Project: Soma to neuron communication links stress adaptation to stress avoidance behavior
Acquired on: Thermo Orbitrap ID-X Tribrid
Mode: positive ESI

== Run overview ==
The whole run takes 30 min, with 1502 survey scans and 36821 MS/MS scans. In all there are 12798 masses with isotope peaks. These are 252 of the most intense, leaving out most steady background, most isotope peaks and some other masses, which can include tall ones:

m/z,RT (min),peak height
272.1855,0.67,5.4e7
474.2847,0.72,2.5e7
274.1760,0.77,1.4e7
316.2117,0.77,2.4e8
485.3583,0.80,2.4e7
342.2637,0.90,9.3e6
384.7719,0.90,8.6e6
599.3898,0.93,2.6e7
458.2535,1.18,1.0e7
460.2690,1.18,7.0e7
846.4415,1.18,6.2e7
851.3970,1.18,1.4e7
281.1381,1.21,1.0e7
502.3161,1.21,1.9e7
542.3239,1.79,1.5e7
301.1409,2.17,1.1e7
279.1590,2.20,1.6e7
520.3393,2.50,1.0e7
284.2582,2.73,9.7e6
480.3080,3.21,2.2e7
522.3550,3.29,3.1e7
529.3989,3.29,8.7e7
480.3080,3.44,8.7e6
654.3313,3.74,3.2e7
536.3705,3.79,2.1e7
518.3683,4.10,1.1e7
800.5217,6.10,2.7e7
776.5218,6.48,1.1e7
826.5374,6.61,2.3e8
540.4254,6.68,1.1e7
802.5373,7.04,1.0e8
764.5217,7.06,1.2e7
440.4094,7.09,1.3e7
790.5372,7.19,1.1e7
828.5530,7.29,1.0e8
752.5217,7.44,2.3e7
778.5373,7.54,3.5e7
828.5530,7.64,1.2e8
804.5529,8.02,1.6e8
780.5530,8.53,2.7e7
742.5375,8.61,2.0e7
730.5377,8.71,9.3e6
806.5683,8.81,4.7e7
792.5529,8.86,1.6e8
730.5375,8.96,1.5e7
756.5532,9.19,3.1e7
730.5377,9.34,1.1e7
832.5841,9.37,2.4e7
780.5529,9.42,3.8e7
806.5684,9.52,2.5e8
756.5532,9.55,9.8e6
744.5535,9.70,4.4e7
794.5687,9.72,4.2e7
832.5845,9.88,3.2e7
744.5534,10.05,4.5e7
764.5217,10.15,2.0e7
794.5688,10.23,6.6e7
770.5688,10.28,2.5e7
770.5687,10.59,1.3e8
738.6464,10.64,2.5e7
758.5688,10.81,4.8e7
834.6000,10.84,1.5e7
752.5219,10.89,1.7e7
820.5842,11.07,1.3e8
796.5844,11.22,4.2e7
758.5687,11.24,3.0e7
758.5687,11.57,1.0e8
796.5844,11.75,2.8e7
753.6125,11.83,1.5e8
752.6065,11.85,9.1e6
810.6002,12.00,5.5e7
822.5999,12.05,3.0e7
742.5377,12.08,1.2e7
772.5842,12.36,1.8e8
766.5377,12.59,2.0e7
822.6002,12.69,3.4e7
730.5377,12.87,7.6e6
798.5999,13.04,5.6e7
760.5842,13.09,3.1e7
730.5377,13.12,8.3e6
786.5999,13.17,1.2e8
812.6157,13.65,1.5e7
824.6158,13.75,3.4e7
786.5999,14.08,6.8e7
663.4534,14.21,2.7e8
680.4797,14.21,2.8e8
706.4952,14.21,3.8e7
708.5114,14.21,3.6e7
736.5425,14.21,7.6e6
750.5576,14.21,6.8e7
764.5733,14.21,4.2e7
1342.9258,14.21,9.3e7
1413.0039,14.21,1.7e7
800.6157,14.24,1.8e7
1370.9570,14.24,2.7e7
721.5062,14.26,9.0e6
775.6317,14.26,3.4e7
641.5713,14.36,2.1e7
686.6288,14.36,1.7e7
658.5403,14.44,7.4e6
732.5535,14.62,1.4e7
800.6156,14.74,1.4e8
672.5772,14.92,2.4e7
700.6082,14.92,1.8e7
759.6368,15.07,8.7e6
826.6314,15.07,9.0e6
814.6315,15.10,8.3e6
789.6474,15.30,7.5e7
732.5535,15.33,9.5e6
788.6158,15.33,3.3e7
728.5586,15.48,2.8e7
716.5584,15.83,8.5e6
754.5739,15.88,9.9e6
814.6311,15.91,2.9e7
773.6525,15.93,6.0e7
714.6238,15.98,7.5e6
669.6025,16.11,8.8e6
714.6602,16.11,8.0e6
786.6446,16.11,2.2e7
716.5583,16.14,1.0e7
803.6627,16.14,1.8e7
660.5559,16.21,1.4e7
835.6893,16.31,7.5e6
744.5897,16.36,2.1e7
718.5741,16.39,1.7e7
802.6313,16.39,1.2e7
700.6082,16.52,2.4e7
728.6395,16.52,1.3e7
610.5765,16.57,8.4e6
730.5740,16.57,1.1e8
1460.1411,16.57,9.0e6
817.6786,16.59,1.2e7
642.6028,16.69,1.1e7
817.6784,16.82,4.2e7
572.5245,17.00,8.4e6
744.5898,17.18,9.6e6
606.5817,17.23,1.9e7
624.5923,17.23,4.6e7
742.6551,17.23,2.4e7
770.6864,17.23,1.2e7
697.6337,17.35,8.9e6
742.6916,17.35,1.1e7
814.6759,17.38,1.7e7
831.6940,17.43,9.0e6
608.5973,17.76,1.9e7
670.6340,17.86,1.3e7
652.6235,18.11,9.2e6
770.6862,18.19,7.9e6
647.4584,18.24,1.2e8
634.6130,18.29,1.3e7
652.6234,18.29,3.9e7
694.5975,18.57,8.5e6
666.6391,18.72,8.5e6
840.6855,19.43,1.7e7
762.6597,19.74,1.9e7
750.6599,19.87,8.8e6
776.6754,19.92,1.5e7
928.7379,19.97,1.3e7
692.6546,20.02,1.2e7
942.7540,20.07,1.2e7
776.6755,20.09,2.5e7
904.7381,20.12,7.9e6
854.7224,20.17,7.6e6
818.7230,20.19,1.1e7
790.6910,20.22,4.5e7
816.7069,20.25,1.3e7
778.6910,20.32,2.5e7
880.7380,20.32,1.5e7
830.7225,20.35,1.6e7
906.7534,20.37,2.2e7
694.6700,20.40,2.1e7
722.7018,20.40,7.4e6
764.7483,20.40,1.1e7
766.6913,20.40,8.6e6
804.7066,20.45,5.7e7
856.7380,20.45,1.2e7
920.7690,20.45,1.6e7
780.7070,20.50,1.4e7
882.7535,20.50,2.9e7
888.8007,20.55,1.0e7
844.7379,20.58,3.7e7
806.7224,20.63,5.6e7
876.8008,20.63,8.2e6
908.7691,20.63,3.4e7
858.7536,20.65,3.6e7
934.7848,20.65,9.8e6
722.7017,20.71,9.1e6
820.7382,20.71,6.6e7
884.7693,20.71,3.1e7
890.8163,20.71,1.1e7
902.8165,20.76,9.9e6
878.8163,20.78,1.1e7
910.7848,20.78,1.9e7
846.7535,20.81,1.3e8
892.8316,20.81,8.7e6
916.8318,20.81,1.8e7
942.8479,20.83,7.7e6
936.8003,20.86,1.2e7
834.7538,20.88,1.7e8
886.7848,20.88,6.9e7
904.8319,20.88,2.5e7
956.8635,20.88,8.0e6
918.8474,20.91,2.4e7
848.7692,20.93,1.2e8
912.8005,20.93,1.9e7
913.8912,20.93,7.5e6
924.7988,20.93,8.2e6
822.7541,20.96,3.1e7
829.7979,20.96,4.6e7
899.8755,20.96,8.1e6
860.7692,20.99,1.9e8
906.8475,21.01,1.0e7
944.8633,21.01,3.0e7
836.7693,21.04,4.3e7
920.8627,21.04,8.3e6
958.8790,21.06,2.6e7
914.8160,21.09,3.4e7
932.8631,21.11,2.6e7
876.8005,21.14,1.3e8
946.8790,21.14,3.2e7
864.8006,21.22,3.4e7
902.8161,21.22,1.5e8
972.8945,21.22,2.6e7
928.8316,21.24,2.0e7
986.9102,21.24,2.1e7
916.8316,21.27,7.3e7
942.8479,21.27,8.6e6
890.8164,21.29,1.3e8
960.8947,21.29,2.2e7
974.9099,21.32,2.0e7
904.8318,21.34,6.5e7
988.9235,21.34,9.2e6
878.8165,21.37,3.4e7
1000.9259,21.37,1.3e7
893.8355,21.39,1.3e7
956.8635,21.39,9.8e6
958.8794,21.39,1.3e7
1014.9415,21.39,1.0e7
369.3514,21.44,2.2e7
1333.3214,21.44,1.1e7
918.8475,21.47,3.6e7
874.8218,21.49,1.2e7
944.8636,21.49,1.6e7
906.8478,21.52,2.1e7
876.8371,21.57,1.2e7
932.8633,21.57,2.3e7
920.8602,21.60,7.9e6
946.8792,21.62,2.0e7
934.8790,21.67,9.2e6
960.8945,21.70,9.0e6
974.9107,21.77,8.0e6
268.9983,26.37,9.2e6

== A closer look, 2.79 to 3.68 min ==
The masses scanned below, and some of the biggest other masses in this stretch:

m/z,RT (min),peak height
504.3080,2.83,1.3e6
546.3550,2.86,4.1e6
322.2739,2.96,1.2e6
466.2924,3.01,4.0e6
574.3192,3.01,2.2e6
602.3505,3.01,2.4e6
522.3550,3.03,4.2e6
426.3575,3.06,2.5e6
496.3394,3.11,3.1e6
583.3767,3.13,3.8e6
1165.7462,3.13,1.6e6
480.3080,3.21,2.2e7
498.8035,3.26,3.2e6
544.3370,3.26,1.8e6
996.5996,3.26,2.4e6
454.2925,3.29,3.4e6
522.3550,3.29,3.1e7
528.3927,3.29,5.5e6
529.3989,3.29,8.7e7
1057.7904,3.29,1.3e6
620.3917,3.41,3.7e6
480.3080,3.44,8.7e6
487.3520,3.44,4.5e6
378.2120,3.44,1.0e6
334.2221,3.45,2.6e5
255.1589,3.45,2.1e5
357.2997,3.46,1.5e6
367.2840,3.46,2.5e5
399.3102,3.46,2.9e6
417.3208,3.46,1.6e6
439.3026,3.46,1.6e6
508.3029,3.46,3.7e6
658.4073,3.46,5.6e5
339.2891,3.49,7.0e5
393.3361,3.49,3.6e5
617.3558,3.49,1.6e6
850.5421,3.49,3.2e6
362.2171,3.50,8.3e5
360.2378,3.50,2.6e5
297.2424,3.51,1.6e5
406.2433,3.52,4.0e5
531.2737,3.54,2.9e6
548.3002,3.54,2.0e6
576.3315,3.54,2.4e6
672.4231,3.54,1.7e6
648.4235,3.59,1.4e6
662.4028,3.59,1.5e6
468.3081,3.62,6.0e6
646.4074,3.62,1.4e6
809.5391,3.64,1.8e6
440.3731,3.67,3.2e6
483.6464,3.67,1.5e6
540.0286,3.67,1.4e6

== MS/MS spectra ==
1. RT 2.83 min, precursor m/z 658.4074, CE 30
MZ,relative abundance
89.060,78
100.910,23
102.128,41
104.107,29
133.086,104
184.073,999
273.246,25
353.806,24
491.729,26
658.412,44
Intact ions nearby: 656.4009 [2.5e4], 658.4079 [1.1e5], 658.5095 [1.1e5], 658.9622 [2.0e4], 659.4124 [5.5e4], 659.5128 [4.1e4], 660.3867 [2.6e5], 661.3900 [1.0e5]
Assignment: Tentatively the lipid PS O-28:4 (C34H60NO9P, [M+H]+). The spectrum may be mixed.
Peak formulas, by exact mass:
  102.128 C6H16N+
  184.073 C5H15NO4P+
  658.412 C34H61NO9P+ precursor

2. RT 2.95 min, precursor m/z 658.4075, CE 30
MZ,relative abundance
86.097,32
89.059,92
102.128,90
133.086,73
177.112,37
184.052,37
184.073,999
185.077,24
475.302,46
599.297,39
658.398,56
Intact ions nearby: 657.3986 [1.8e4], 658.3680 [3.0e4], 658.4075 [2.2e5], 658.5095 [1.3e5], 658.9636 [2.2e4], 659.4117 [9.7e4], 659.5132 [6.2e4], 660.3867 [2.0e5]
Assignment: Tentatively the lipid PS O-28:4 (C34H60NO9P, [M+H]+).
Peak formulas, by exact mass:
  102.128 C6H16N+
  184.073 C5H15NO4P+
  475.302 C21H48O9P+ loss of C13H13N

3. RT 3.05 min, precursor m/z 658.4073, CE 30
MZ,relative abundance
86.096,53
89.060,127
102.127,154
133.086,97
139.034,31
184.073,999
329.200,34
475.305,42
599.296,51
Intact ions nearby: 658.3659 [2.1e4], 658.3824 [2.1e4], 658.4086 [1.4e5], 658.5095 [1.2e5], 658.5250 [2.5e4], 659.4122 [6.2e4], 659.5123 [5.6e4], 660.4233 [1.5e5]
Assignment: Tentatively the lipid PS O-28:4 (C34H60NO9P, [M+H]+). The spectrum may be mixed.
Peak formulas, by exact mass:
  86.096 C5H12N+
  102.127 C6H16N+
  184.073 C5H15NO4P+
  475.305 C28H43O6+

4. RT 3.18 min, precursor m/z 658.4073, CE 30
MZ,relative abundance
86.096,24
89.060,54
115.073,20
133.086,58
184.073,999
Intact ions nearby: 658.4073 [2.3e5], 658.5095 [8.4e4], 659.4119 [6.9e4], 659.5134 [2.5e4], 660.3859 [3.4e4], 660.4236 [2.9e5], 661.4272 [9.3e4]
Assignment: Tentatively the lipid PS O-28:4 (C34H60NO9P, [M+H]+).
Peak formulas, by exact mass:
  184.073 C5H15NO4P+

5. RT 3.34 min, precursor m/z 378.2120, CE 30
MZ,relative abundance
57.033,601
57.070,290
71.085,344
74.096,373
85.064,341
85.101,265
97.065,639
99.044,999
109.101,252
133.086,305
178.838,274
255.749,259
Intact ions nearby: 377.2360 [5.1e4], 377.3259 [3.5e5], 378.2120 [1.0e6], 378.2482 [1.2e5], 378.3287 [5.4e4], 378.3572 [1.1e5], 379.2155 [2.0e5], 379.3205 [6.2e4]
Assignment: Ion formula probably C17H32NO8+.
Peak formulas, by exact mass:
  57.033 C3H5O+
  57.070 C4H9+
  71.085 C5H11+
  74.096 C4H12N+
  85.064 C5H9O+
  85.101 C6H13+
  97.065 C6H9O+
  99.044 C5H7O2+
  109.101 C8H13+
  133.086 C6H13O3+

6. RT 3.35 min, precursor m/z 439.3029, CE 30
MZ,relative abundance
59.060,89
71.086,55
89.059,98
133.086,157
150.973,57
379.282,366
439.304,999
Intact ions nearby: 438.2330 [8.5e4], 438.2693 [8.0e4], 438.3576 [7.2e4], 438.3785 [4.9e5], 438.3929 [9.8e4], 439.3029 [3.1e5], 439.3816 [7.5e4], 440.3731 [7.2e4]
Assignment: Likely formula C23H44O6 ([M+Na]+, ion C23H44NaO6+).

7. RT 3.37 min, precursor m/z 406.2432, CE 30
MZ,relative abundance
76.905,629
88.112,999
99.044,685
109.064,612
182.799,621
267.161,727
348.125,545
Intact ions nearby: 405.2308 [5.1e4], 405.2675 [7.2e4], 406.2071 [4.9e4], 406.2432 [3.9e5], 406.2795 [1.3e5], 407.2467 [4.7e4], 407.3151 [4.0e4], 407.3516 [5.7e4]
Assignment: Ion formula probably C19H36NO8+. A better scan would help confirm this. Some main peaks are unassigned, so the spectrum may be mixed.

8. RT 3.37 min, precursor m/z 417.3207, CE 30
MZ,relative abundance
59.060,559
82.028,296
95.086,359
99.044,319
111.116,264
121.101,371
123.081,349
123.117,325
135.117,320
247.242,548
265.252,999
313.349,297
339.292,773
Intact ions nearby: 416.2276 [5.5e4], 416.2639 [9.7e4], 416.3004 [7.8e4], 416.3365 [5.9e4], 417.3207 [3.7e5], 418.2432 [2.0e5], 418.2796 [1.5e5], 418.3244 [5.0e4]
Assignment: Elutes with scan 6, and together they fit one molecule, C23H44O6, as [M+Na]+ there and [M+H]+ here. So this ion is probably C23H45O6+.
Peak formulas, by exact mass:
  95.086 C7H11+
  99.044 C5H7O2+
  111.116 C8H15+
  121.101 C9H13+
  123.081 C8H11O+
  123.117 C9H15+
  135.117 C10H15+
  265.252 C18H33O+ loss of C5H12O5
Chance of each structure for C23H44O6 [M+H]+:
  0.06 CC(=O)OC(CCCCCCCCCCCCC(C)C)CC(=O)OC(CO)CO
  0.03 2,3-dihydroxypropyl 12-acetyloxyoctadecanoate, CCCCCCC(CCCCCCCCCCC(=O)OCC(O)CO)OC(C)=O
  0.03 2-O-[(3r)-3-(acetyloxy)octadecanoyl]-glycerol, CCCCCCCCCCCCCCCC(CC(=O)OC(CO)CO)OC(C)=O
  0.88 something else

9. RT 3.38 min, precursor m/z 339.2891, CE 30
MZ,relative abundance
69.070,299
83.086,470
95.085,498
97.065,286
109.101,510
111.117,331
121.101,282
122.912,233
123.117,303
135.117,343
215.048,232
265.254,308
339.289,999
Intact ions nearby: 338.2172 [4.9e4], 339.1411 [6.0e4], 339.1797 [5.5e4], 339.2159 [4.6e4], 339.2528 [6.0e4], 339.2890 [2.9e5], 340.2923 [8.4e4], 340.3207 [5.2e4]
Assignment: Ion formula C21H39O3+; adduct and structure open. May be an in-source fragment.
Peak formulas, by exact mass:
  69.070 C5H9+
  83.086 C6H11+
  95.085 C7H11+
  97.065 C6H9O+
  109.101 C8H13+
  111.117 C8H15+
  121.101 C9H13+
  123.117 C9H15+
  135.117 C10H15+
  339.289 C21H39O3+ precursor

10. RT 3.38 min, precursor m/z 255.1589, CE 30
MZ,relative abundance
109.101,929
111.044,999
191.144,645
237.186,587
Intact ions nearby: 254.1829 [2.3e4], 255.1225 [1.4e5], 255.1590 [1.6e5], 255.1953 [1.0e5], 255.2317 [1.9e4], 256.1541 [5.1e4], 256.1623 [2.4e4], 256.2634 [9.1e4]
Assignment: Ion formula C14H23O4+; adduct and structure open.
Peak formulas, by exact mass:
  109.101 C8H13+ loss of C6H10O4
  111.044 C6H7O2+ loss of C8H16O2

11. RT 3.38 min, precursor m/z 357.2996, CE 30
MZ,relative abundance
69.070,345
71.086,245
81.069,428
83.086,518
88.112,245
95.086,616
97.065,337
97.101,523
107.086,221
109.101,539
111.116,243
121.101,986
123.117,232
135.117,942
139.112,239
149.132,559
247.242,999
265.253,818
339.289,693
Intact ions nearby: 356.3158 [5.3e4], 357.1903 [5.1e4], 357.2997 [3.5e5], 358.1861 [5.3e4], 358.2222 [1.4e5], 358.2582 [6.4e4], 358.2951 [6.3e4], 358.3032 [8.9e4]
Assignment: MG 18:1, C21H40O4, [M+H]+ (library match). The chain is known only by its carbons and double bonds.
Peak formulas, by exact mass:
  81.069 C6H9+
  83.086 C6H11+
  95.086 C7H11+
  97.065 C6H9O+
  97.101 C7H13+
  107.086 C8H11+
  109.101 C8H13+
  111.116 C8H15+
  121.101 C9H13+
  123.117 C9H15+
  135.117 C10H15+
  139.112 C9H15O+
  149.132 C11H17+
  247.242 C18H31+
  339.289 C21H39O3+ loss of H2O

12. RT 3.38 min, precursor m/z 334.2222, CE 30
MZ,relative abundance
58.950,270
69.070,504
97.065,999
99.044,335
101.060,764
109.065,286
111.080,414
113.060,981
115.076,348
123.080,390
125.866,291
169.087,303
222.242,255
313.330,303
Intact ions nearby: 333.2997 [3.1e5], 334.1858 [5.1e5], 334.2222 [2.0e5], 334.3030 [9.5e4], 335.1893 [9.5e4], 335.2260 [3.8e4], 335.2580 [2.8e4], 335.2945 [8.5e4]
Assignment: Likely formula C16H28O6 ([M+NH4]+, ion C16H32NO6+). The spectrum may be mixed.
Peak formulas, by exact mass:
  69.070 C5H9+
  97.065 C6H9O+
  99.044 C5H7O2+
  101.060 C5H9O2+
  109.065 C7H9O+
  111.080 C7H11O+
  113.060 C6H9O2+
  115.076 C6H11O2+
  123.080 C8H11O+

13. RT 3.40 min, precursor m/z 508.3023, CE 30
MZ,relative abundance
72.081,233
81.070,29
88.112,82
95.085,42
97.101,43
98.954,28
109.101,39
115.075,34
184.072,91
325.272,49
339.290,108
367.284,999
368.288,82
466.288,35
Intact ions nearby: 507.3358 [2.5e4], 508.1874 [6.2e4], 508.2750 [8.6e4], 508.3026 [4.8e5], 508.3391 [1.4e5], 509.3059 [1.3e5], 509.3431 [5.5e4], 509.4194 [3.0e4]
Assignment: Ion formula C24H47NO8P+; adduct and structure open.
Peak formulas, by exact mass:
  72.081 C4H10N+
  88.112 C5H14N+
  95.085 C7H11+
  97.101 C7H13+
  184.072 C5H15NO4P+
  325.272 C20H37O3+ loss of C4H10NO5P
  367.284 C22H39O4+ loss of C2H8NO4P

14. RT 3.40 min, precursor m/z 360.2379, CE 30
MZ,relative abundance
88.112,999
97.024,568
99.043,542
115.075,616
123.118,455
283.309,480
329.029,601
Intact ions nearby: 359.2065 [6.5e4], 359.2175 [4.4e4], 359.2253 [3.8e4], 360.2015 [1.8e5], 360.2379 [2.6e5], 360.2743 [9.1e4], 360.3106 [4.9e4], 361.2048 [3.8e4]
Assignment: Ion formula probably C18H34NO6+. A better scan would help confirm this. The spectrum may be mixed.
Peak formulas, by exact mass:
  88.112 C5H14N+
  99.043 C5H7O2+
  115.075 C6H11O2+

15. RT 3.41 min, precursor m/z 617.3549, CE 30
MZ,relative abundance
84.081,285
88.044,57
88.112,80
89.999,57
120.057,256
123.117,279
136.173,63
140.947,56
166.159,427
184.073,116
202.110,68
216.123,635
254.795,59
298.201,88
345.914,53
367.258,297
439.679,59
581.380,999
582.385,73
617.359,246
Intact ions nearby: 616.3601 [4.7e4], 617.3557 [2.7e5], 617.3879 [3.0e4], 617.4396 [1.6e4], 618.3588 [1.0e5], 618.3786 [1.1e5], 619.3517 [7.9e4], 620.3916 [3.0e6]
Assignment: Low-mass fragments fit 166.159 C11H20N+, 123.117 C9H15+, 88.112 C5H14N+, 84.081 C5H10N+.

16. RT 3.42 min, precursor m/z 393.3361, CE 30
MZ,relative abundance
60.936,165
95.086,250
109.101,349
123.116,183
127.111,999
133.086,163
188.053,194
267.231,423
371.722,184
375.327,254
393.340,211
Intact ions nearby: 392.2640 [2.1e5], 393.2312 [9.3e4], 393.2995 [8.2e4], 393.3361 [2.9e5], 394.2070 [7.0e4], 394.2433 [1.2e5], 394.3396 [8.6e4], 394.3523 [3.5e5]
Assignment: Ion formula probably C25H45O3+.
Peak formulas, by exact mass:
  95.086 C7H11+
  109.101 C8H13+
  123.116 C9H15+
  127.111 C8H15O+
  267.231 C17H31O2+ loss of C8H14O
  393.340 C25H45O3+ precursor

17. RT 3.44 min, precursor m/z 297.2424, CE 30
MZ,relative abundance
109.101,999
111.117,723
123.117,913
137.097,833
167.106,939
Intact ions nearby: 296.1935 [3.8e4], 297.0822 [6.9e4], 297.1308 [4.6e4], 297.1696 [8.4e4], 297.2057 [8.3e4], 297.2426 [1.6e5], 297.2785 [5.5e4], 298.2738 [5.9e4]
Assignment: Ion formula C18H33O3+; adduct and structure open.
Peak formulas, by exact mass:
  109.101 C8H13+ loss of C10H20O3
  111.117 C8H15+ loss of C10H18O3
  123.117 C9H15+ loss of C9H18O3
  137.097 C9H13O+ loss of C9H20O2
  167.106 C10H15O2+ loss of C8H18O
Chance of each structure for C18H32O3 [M+H]+:
  0.09 2-[(4-cyclohexyl-1-ethenoxyheptan-4-yl)oxymethyl]oxirane, C=COCCCC(CCC)(OCC1CO1)C1CCCCC1
  0.06 3-(methoxymethyl)heptyl 3-(cyclohex-3-enyl)propanoate, CCCCC(CCOC(=O)CCC1CC=CCC1)COC
  0.06 3-tetradecyloxolane-2,5-dione, CCCCCCCCCCCCCCC1CC(=O)OC1=O
  0.04 5-(7-hydroxytetradec-8-enyl)oxolan-2-one, CCCCCC=CC(O)CCCCCCC1CCC(=O)O1
  0.75 something else

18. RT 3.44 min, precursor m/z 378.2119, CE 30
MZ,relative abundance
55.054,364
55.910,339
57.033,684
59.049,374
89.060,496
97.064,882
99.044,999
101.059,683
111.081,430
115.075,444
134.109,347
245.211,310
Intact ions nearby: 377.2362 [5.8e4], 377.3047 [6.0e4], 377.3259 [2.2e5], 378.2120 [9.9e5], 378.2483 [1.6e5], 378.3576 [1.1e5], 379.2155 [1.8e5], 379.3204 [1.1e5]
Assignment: Ion formula C17H32NO8+; adduct and structure open.
Peak formulas, by exact mass:
  55.054 C4H7+
  57.033 C3H5O+
  59.049 C3H7O+
  89.060 C4H9O2+
  97.064 C6H9O+
  99.044 C5H7O2+
  101.059 C5H9O2+
  111.081 C7H11O+
  115.075 C6H11O2+
  134.109 C10H14+•
  245.211 C14H29O3+ loss of C3H3NO5

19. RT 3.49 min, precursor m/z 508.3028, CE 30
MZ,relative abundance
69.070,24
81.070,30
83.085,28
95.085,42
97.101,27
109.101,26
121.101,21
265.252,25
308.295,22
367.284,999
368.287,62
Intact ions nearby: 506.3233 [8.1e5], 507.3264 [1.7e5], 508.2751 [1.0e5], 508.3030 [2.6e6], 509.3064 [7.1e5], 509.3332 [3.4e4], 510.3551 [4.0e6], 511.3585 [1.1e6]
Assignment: Ion formula C24H47NO8P+; adduct and structure open. Likely class: Glycerophospholipids.
Peak formulas, by exact mass:
  95.085 C7H11+
  367.284 C22H39O4+ loss of C2H8NO4P

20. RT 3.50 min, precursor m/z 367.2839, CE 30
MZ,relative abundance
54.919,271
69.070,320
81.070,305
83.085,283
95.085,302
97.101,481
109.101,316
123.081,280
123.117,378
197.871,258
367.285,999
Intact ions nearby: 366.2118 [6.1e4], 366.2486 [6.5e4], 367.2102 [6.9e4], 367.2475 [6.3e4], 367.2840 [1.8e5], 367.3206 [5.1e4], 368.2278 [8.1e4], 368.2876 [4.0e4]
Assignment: Appears at about the same time as scan 19, which has this ion among its fragments, so it may be a piece broken off in the ion source. From this scan alone: Ion formula C22H39O4+; adduct and structure open.
Peak formulas, by exact mass:
  69.070 C5H9+
  81.070 C6H9+
  83.085 C6H11+
  95.085 C7H11+
  97.101 C7H13+
  109.101 C8H13+
  123.117 C9H15+
  367.285 C22H39O4+ precursor

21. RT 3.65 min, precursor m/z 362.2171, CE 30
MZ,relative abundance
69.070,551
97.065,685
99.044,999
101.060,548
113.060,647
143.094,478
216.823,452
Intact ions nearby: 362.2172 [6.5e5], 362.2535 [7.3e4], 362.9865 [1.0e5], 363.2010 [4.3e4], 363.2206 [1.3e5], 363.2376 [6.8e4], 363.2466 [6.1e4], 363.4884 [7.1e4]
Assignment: Ion formula C17H32NO7+; adduct and structure open.
Peak formulas, by exact mass:
  69.070 C5H9+
  97.065 C6H9O+
  99.044 C5H7O2+
  101.060 C5H9O2+
  113.060 C6H9O2+

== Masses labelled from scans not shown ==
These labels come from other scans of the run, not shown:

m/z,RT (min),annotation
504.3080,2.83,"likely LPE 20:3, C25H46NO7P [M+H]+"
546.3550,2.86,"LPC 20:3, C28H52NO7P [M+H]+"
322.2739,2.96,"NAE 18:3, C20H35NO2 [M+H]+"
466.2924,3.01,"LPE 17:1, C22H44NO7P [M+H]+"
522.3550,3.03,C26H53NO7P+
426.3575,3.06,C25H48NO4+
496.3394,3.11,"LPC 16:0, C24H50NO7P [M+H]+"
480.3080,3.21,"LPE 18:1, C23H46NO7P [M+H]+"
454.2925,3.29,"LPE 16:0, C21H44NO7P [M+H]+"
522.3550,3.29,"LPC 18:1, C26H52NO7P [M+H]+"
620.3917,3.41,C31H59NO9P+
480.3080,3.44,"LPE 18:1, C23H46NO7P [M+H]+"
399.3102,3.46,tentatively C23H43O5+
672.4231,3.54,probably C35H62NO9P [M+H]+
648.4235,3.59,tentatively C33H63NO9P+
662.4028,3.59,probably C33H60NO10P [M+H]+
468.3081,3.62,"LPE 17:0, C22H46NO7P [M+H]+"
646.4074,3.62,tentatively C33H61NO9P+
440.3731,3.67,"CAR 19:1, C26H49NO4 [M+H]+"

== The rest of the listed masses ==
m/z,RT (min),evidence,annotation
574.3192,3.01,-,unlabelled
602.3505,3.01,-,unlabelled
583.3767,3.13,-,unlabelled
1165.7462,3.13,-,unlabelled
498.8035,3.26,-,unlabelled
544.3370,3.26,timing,probably [M+Na]+ of the molecule that gives 522.3550 (LPC 18:1)
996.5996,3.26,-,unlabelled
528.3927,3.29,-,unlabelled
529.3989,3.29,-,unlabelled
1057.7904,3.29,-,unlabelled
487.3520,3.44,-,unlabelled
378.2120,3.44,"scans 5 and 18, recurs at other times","tentatively C17H32NO8+ (perhaps background, or a peak's tail)"
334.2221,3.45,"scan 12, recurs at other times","probably C16H28O6 [M+NH4]+ (the spectrum may be mixed) (perhaps background, or a peak's tail)"
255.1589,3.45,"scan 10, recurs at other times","C14H23O4+ (perhaps background, or a peak's tail)"
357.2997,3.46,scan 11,"putatively MG 18:1, C21H40O4 [M+H]+"
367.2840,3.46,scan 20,C22H39O4+
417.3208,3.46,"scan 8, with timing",probably [M+H]+ of the molecule that gives 439.3026 (C23H44O6)
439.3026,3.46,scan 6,probably C23H44O6 [M+Na]+
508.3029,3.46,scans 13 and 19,C24H47NO8P+
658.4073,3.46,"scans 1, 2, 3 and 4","tentatively PS O-28:4, C34H60NO9P [M+H]+ (the spectrum may be mixed)"
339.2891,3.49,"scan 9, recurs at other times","C21H39O3+ (perhaps background, or a peak's tail)"
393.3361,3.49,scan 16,tentatively C25H45O3+
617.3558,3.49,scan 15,unlabelled
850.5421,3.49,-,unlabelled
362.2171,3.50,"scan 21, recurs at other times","C17H32NO7+ (perhaps background, or a peak's tail)"
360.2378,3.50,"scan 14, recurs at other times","tentatively C18H34NO6+ (the spectrum may be mixed) (perhaps background, or a peak's tail)"
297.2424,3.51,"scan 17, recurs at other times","C18H33O3+ (perhaps background, or a peak's tail)"
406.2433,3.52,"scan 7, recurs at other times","tentatively C19H36NO8+ (the spectrum may be mixed) (perhaps background, or a peak's tail)"
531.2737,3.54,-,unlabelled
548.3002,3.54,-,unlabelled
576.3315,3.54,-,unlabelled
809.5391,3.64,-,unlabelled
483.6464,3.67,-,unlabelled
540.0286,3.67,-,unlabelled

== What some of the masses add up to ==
- At 3.29 min, 2 masses probably come from one molecule, LPC 18:1 (C26H52NO7P): 522.3550 [M+H]+ and 544.3370 [M+Na]+.
- At 3.46 min, 2 masses probably come from one molecule, C23H44O6: 439.3026 [M+Na]+ and 417.3208 [M+H]+.